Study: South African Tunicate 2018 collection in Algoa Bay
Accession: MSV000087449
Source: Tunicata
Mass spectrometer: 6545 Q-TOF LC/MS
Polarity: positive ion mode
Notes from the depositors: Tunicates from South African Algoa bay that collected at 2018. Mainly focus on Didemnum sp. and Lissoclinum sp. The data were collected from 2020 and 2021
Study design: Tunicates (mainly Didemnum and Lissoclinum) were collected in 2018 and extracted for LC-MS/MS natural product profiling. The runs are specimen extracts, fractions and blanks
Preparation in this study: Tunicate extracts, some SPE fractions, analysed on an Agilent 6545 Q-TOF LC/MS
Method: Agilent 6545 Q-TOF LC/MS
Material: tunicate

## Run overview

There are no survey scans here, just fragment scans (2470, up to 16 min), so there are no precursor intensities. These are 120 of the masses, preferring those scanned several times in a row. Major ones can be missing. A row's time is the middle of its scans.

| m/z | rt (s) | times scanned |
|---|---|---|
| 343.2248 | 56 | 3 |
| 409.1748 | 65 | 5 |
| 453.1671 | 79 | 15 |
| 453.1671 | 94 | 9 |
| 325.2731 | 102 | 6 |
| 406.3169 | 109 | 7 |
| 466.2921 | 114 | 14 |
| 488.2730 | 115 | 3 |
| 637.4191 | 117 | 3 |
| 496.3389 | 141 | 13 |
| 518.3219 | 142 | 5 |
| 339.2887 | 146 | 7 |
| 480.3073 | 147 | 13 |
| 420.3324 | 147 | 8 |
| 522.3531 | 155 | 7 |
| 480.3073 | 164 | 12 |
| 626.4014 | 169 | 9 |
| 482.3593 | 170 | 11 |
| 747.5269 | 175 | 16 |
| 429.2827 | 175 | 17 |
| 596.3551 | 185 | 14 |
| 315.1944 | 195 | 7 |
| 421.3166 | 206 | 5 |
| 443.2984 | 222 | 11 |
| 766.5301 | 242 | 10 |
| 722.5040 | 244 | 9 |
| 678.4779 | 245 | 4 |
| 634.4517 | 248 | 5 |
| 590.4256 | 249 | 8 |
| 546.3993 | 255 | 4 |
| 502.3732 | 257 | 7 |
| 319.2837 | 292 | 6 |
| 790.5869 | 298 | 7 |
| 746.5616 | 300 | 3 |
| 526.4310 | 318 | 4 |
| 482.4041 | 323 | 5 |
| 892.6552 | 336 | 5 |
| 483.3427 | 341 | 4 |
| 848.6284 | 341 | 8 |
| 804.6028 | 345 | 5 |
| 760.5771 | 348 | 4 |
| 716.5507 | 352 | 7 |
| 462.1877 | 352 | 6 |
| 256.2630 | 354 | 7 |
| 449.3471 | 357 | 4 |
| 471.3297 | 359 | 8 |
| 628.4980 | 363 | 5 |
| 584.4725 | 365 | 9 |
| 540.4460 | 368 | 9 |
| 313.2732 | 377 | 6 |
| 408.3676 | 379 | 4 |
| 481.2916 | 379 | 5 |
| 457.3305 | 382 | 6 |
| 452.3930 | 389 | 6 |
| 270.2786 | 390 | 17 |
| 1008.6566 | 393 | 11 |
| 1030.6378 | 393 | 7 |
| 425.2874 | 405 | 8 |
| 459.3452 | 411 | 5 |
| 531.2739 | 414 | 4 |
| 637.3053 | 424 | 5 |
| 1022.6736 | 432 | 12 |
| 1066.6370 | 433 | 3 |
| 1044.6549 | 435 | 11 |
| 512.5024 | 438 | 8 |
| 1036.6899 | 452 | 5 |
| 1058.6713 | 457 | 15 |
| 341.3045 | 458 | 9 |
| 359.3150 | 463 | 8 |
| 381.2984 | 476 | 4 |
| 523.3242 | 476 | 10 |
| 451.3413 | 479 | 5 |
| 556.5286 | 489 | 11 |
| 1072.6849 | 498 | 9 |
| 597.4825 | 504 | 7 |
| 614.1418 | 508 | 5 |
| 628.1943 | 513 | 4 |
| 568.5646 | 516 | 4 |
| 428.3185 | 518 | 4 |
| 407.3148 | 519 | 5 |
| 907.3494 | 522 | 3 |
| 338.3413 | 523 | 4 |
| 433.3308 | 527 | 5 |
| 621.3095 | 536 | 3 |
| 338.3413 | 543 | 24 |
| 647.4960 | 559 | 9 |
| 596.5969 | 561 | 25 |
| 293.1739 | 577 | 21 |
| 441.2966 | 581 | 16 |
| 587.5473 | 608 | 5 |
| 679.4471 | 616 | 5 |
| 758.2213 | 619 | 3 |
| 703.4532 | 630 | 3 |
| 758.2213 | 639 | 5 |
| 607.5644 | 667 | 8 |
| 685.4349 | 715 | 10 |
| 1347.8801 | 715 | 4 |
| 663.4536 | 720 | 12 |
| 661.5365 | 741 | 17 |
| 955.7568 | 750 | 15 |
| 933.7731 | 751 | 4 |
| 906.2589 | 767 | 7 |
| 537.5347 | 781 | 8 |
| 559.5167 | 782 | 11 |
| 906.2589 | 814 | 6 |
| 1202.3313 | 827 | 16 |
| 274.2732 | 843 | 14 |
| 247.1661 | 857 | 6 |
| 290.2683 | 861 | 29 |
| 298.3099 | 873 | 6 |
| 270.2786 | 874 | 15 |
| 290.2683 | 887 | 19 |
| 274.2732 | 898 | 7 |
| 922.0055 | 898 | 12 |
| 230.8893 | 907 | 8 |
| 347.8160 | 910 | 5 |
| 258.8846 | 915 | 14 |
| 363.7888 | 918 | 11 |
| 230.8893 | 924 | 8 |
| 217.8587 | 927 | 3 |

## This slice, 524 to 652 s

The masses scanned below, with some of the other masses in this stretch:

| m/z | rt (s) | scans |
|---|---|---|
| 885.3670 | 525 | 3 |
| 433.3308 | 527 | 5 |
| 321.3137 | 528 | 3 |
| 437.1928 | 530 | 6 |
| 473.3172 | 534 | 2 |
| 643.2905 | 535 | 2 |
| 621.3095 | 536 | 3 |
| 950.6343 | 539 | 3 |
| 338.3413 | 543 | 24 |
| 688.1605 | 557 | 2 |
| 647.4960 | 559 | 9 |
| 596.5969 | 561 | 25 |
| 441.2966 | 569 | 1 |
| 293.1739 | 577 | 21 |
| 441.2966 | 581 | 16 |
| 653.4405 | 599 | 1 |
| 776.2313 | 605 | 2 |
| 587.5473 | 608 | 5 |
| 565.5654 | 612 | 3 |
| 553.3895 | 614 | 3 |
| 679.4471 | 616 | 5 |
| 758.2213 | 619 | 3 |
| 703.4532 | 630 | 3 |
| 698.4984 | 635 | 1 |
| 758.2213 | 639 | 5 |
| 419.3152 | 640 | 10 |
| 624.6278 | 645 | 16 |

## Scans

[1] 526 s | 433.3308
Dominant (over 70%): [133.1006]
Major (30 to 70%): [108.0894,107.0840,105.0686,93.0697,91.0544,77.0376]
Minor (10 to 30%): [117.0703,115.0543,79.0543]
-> Ion C27H45O4+, likely [M+H]+ of C27H44O4; structure open.
Candidates for C27H44O4 [M+H]+, with the chance of each: Calcitetrol, C=C1C(=CC=C2CCCC3(C)C2CCC3C(C)CCC(O)C(C)(C)O)CC(O)CC1O 46%; CCC(O)C(C)C1OC1CC(C)C=CC=C(C)C1OC(=O)CCCCCCC=CC1C 5%; Barogenin, CC(CO)CCC(=O)C(C)C1C(=O)CC2C3CCC4CC(O)CCC4(C)C3CCC21C 3%; none of these 46%

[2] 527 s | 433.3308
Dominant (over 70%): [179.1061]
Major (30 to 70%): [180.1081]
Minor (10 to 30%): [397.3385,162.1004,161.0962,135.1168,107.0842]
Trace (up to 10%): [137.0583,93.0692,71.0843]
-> Composition C27H45O4+; not identified further. This scan alone may not settle the call.

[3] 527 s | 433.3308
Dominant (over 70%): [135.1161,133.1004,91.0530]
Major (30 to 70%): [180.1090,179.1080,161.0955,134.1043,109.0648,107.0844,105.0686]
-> Low-mass fragments fit 135.1161 C10H15+, 133.1004 C10H13+, 109.0648 C7H9O+.

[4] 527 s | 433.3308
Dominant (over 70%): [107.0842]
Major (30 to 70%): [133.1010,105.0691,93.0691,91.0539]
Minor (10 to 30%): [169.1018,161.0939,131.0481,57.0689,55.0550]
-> Composition C27H45O4+; not identified further. This scan alone may not settle the call.

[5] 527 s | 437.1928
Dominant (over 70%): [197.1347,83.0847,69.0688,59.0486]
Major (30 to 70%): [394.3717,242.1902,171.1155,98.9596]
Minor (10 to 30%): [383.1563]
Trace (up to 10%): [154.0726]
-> Tentative composition C24H30NaO6+. This scan alone may not settle the call.

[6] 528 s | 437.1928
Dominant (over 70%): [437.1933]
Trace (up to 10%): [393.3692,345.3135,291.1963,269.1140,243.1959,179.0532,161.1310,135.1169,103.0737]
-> Tentative composition C24H30NaO6+. This scan alone may not settle the call.

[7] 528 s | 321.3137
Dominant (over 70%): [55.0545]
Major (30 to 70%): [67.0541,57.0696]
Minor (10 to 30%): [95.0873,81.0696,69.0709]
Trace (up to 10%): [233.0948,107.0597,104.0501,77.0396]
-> Composition C22H41O+; not identified further.

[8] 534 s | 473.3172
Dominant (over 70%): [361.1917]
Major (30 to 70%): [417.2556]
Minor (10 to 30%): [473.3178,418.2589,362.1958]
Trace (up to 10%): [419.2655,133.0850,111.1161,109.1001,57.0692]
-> Losses from the precursor: C4H8 to 417.2556. Tentative composition C29H46O3P+.

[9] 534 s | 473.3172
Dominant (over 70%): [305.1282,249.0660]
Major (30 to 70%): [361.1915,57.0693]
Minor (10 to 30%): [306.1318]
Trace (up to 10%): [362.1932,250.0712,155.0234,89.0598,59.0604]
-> Ion C29H46O3P+, likely [M+H]+ of C29H45O3P; structure open. Likely class: Benzene and substituted derivatives.
Candidates for C29H45O3P [M+H]+, with the chance of each: CC(C)(C)c1ccc(OP(C)(=O)Oc2ccc(C(C)(C)C)cc2C(C)(C)C)c(C(C)(C)C)c1 26%; bis(2,4-ditert-butylphenyl) methyl phosphite, COP(Oc1ccc(C(C)(C)C)cc1C(C)(C)C)Oc1ccc(C(C)(C)C)cc1C(C)(C)C 17%; Cc1cc(C(C)(C)C)c(OP(O)Oc2ccc(C(C)(C)C)cc2C(C)(C)C)c(C(C)(C)C)c1 5%; none of these 52%

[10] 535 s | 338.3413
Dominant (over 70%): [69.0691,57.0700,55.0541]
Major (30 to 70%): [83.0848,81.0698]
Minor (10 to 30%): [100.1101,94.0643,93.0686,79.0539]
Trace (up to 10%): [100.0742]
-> Ion C22H44NO+, likely [M+H]+ of C22H43NO; structure open.

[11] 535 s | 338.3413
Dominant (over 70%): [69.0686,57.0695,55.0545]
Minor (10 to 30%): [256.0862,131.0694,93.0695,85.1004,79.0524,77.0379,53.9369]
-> Composition C22H44NO+; not identified further.

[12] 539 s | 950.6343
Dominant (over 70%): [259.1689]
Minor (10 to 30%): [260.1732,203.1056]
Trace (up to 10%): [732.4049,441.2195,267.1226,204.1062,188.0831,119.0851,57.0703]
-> Tentative composition C56H88NO11+.

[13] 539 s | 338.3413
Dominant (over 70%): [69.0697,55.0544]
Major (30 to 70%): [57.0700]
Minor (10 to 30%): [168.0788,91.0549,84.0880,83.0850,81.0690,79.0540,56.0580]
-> Composition C22H44NO+; not identified further.

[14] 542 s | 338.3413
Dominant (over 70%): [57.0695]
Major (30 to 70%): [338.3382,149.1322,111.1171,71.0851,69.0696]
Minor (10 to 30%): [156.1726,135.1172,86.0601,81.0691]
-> Composition C22H44NO+; not identified further.

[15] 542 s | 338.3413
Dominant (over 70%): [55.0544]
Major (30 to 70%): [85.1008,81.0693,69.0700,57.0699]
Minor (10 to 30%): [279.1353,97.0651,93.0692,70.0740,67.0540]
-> Composition C22H44NO+; not identified further.

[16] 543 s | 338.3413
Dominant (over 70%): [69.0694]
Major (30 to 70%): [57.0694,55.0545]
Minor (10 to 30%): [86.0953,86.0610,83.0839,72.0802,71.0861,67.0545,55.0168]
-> Ion C22H44NO+, likely [M+H]+ of C22H43NO; structure open.

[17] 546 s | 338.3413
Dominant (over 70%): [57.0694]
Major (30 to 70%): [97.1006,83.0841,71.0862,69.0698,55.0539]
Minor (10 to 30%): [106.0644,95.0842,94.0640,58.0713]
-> Composition C22H44NO+; not identified further.

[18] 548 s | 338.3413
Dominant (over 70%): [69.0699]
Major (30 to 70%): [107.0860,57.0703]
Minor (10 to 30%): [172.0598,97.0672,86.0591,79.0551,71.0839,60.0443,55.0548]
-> Composition C22H44NO+; not identified further.
Candidates for C22H43NO [M+H]+, with the chance of each: 4-[(Z)-octadec-9-enyl]morpholine, CCCCCCCCC=CCCCCCCCCN1CCOCC1 15%; none of these 85%

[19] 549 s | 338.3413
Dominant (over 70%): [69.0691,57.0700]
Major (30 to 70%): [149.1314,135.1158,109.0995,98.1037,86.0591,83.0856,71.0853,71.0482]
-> Composition C22H44NO+; not identified further.

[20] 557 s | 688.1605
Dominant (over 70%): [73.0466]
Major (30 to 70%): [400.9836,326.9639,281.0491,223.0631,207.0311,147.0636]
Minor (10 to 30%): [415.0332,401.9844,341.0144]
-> No confident match or formula.

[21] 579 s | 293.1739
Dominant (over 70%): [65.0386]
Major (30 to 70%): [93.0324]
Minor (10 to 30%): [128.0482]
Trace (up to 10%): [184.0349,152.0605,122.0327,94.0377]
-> Ion C17H25O4+, likely [M+H]+ of C17H24O4; structure open. Likely class: Benzene and substituted derivatives. This scan alone may not settle the call.
Candidates for C17H24O4 [M+H]+, with the chance of each: monoisononyl phthalate, CC(C)CCCCCCOC(=O)c1ccccc1C(=O)O 16%; 2-nonoxycarbonylbenzoic acid, CCCCCCCCCOC(=O)c1ccccc1C(=O)O 12%; 1-O-butyl 2-O-pentyl benzene-1,2-dicarboxylate, CCCCCOC(=O)c1ccccc1C(=O)OCCCC 3%; none of these 69%

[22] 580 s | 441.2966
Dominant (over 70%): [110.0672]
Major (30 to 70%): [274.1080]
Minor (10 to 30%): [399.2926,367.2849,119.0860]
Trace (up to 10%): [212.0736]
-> Tentative composition C26H42NaO4+. This scan alone may not settle the call. Some main peaks are unassigned, so the spectrum may be mixed.

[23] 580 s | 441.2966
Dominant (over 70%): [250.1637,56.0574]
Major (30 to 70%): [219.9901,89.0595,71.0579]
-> Tentative composition C26H42NaO4+. This scan alone may not settle the call. Some main peaks are unassigned, so the spectrum may be mixed.

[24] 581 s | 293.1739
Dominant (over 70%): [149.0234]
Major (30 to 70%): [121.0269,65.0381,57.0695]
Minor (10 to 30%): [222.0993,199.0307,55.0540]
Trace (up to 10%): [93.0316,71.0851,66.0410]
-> Ion C17H25O4+, likely [M+H]+ of C17H24O4; structure open.
Candidates for C17H24O4 [M+H]+, with the chance of each: monoisononyl phthalate, CC(C)CCCCCCOC(=O)c1ccccc1C(=O)O 12%; 2-nonoxycarbonylbenzoic acid, CCCCCCCCCOC(=O)c1ccccc1C(=O)O 8%; none of these 80%

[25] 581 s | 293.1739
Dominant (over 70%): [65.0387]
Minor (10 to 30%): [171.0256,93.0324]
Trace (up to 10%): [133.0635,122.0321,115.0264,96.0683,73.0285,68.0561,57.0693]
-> Ion C17H25O4+, likely [M+H]+ of C17H24O4; structure open. This scan alone may not settle the call.
Candidates for C17H24O4 [M+H]+, with the chance of each: 2-nonoxycarbonylbenzoic acid, CCCCCCCCCOC(=O)c1ccccc1C(=O)O 21%; monoisononyl phthalate, CC(C)CCCCCCOC(=O)c1ccccc1C(=O)O 11%; 1-O-butyl 2-O-pentyl benzene-1,2-dicarboxylate, CCCCCOC(=O)c1ccccc1C(=O)OCCCC 6%; 2-(2-methyloctoxycarbonyl)benzoic acid, CCCCCCC(C)COC(=O)c1ccccc1C(=O)O 5%; none of these 57%

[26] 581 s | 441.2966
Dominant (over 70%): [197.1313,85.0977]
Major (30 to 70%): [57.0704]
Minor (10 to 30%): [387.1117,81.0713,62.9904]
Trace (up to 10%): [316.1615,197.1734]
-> Composition C26H42NaO4+; not identified further. This scan alone may not settle the call.
Candidates for C26H42O4 [M+Na]+, with the chance of each: Diisononyl phthalate, CC(C)CCCCCCOC(=O)c1ccccc1C(=O)OCCCCCCC(C)C 23%; bis(2-methyloctyl) benzene-1,2-dicarboxylate, CCCCCCC(C)COC(=O)c1ccccc1C(=O)OCC(C)CCCCCC 7%; bis(2,5-dimethylheptyl) benzene-1,2-dicarboxylate, CCC(C)CCC(C)COC(=O)c1ccccc1C(=O)OCC(C)CCC(C)CC 5%; CCC(C)CCCCCOC(=O)c1ccccc1C(=O)OCC(C)CCC(C)CC 5%; Bis(3,5,5-trimethylhexyl) phthalate, CC(CCOC(=O)c1ccccc1C(=O)OCCC(C)CC(C)(C)C)CC(C)(C)C 5%; none of these 55%

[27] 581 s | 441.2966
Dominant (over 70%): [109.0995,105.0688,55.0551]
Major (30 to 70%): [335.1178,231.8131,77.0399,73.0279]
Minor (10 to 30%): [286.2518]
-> Tentative composition C26H42NaO4+. This scan alone may not settle the call.
Candidates for C26H42O4 [M+Na]+, with the chance of each: Diisononyl phthalate, CC(C)CCCCCCOC(=O)c1ccccc1C(=O)OCCCCCCC(C)C 28%; none of these 72%

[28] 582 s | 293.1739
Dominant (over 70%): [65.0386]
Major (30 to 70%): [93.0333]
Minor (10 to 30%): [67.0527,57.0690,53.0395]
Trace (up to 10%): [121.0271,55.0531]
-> Ion C17H25O4+, likely [M+H]+ of C17H24O4; structure open.
Candidates for C17H24O4 [M+H]+, with the chance of each: monoisononyl phthalate, CC(C)CCCCCCOC(=O)c1ccccc1C(=O)O 14%; 1-O-butyl 2-O-pentyl benzene-1,2-dicarboxylate, CCCCCOC(=O)c1ccccc1C(=O)OCCCC 7%; 2-nonoxycarbonylbenzoic acid, CCCCCCCCCOC(=O)c1ccccc1C(=O)O 4%; none of these 75%

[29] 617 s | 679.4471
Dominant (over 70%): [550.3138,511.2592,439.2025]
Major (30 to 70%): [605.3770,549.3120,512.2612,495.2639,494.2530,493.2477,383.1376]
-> Unknown.

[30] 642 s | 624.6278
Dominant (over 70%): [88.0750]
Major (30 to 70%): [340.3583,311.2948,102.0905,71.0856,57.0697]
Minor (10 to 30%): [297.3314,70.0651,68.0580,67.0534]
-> Composition C40H82NO3+; not identified further.
Candidates for C40H81NO3 [M+H]+, with the chance of each: 2-[2-hydroxyethyl(octadecyl)amino]ethyl octadecanoate, CCCCCCCCCCCCCCCCCCN(CCO)CCOC(=O)CCCCCCCCCCCCCCCCC 48%; none of these 52%

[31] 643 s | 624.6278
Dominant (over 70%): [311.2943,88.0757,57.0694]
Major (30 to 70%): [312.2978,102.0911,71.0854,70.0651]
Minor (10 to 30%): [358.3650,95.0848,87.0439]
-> Composition C40H82NO3+; not identified further.
Candidates for C40H81NO3 [M+H]+, with the chance of each: 2-[2-hydroxyethyl(octadecyl)amino]ethyl octadecanoate, CCCCCCCCCCCCCCCCCCN(CCO)CCOC(=O)CCCCCCCCCCCCCCCCC 48%; none of these 52%

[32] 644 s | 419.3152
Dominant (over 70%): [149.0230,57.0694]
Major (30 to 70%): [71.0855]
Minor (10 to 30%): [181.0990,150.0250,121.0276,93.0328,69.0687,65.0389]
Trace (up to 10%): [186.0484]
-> [M+H]+, C26H42O4, C(CCCCC(C)C)COC(=O)c1ccccc1C(=O)OCCCCCCC(C)C, Diisononyl phthalate [level 2] Stereochemistry is not determined.

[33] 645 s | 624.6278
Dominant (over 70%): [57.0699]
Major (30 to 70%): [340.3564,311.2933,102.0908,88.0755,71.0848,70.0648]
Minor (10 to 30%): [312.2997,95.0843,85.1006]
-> Composition C40H82NO3+; not identified further.
Candidates for C40H81NO3 [M+H]+, with the chance of each: 2-[2-hydroxyethyl(octadecyl)amino]ethyl octadecanoate, CCCCCCCCCCCCCCCCCCN(CCO)CCOC(=O)CCCCCCCCCCCCCCCCC 48%; none of these 52%

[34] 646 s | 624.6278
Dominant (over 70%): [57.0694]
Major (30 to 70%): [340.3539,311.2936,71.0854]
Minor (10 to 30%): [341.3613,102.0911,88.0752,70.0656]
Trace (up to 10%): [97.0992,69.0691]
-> Composition C40H82NO3+; not identified further. Likely class: Fatty Acyls.
Candidates for C40H81NO3 [M+H]+, with the chance of each: 2-[2-hydroxyethyl(octadecyl)amino]ethyl octadecanoate, CCCCCCCCCCCCCCCCCCN(CCO)CCOC(=O)CCCCCCCCCCCCCCCCC 48%; none of these 52%

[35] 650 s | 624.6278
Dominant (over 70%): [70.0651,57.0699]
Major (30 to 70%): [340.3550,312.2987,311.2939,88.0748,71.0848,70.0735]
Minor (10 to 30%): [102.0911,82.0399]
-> Composition C40H82NO3+; not identified further.
Candidates for C40H81NO3 [M+H]+, with the chance of each: 2-[2-hydroxyethyl(octadecyl)amino]ethyl octadecanoate, CCCCCCCCCCCCCCCCCCN(CCO)CCOC(=O)CCCCCCCCCCCCCCCCC 48%; none of these 52%

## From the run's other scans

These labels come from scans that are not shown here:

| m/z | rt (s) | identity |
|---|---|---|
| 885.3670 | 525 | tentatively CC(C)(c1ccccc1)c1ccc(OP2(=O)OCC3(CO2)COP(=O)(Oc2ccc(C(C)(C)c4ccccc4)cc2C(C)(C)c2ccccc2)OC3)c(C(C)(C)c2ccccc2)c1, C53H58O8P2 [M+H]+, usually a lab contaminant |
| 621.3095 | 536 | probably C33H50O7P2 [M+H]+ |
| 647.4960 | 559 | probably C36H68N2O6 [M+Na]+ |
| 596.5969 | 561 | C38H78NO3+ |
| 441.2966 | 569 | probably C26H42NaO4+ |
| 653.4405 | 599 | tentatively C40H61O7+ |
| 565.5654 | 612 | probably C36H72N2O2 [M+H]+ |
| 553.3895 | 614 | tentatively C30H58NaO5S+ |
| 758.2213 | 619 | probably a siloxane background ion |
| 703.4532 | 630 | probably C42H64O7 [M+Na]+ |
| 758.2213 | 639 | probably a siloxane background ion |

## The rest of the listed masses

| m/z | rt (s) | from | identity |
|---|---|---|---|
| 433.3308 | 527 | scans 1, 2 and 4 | probably C27H44O4 [M+H]+ |
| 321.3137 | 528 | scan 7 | C22H41O+ |
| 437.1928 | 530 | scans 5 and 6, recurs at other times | tentatively C24H30NaO6+ (perhaps background, or a peak's tail) |
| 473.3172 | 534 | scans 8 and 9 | probably C29H45O3P [M+H]+ |
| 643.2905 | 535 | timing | probably [M+Na]+ of the molecule that gives 621.3095 (C33H50O7P2) |
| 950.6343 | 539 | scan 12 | tentatively C56H88NO11+ |
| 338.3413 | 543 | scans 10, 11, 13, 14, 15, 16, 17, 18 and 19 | probably C22H43NO [M+H]+ |
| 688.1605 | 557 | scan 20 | no label |
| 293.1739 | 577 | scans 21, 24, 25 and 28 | probably C17H24O4 [M+H]+ |
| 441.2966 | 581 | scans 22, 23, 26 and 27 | tentatively C26H42NaO4+ (the spectrum may be mixed) |
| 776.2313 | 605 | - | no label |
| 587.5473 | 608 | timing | probably [M+Na]+ of the molecule that gives 565.5654 (C36H72N2O2) |
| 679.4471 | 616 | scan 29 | no label |
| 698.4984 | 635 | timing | probably [M+NH4]+ of the molecule that gives 703.4532 (C42H64O7) |
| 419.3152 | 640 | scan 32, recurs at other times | putatively Diisononyl phthalate or an isomer, C26H42O4 [M+H]+, usually a lab contaminant (perhaps background, or a peak's tail) |
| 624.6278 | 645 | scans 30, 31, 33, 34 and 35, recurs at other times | C40H82NO3+ (perhaps background, or a peak's tail) |

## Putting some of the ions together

- At 536 s, 2 masses probably come from one molecule, C33H50O7P2: 621.3095 [M+H]+ and 643.2905 [M+Na]+.
- At 612 s, 2 masses probably come from one molecule, C36H72N2O2: 565.5654 [M+H]+ and 587.5473 [M+Na]+.
- At 630 s, 2 masses probably come from one molecule, C42H64O7: 703.4532 [M+Na]+ and 698.4984 [M+NH4]+.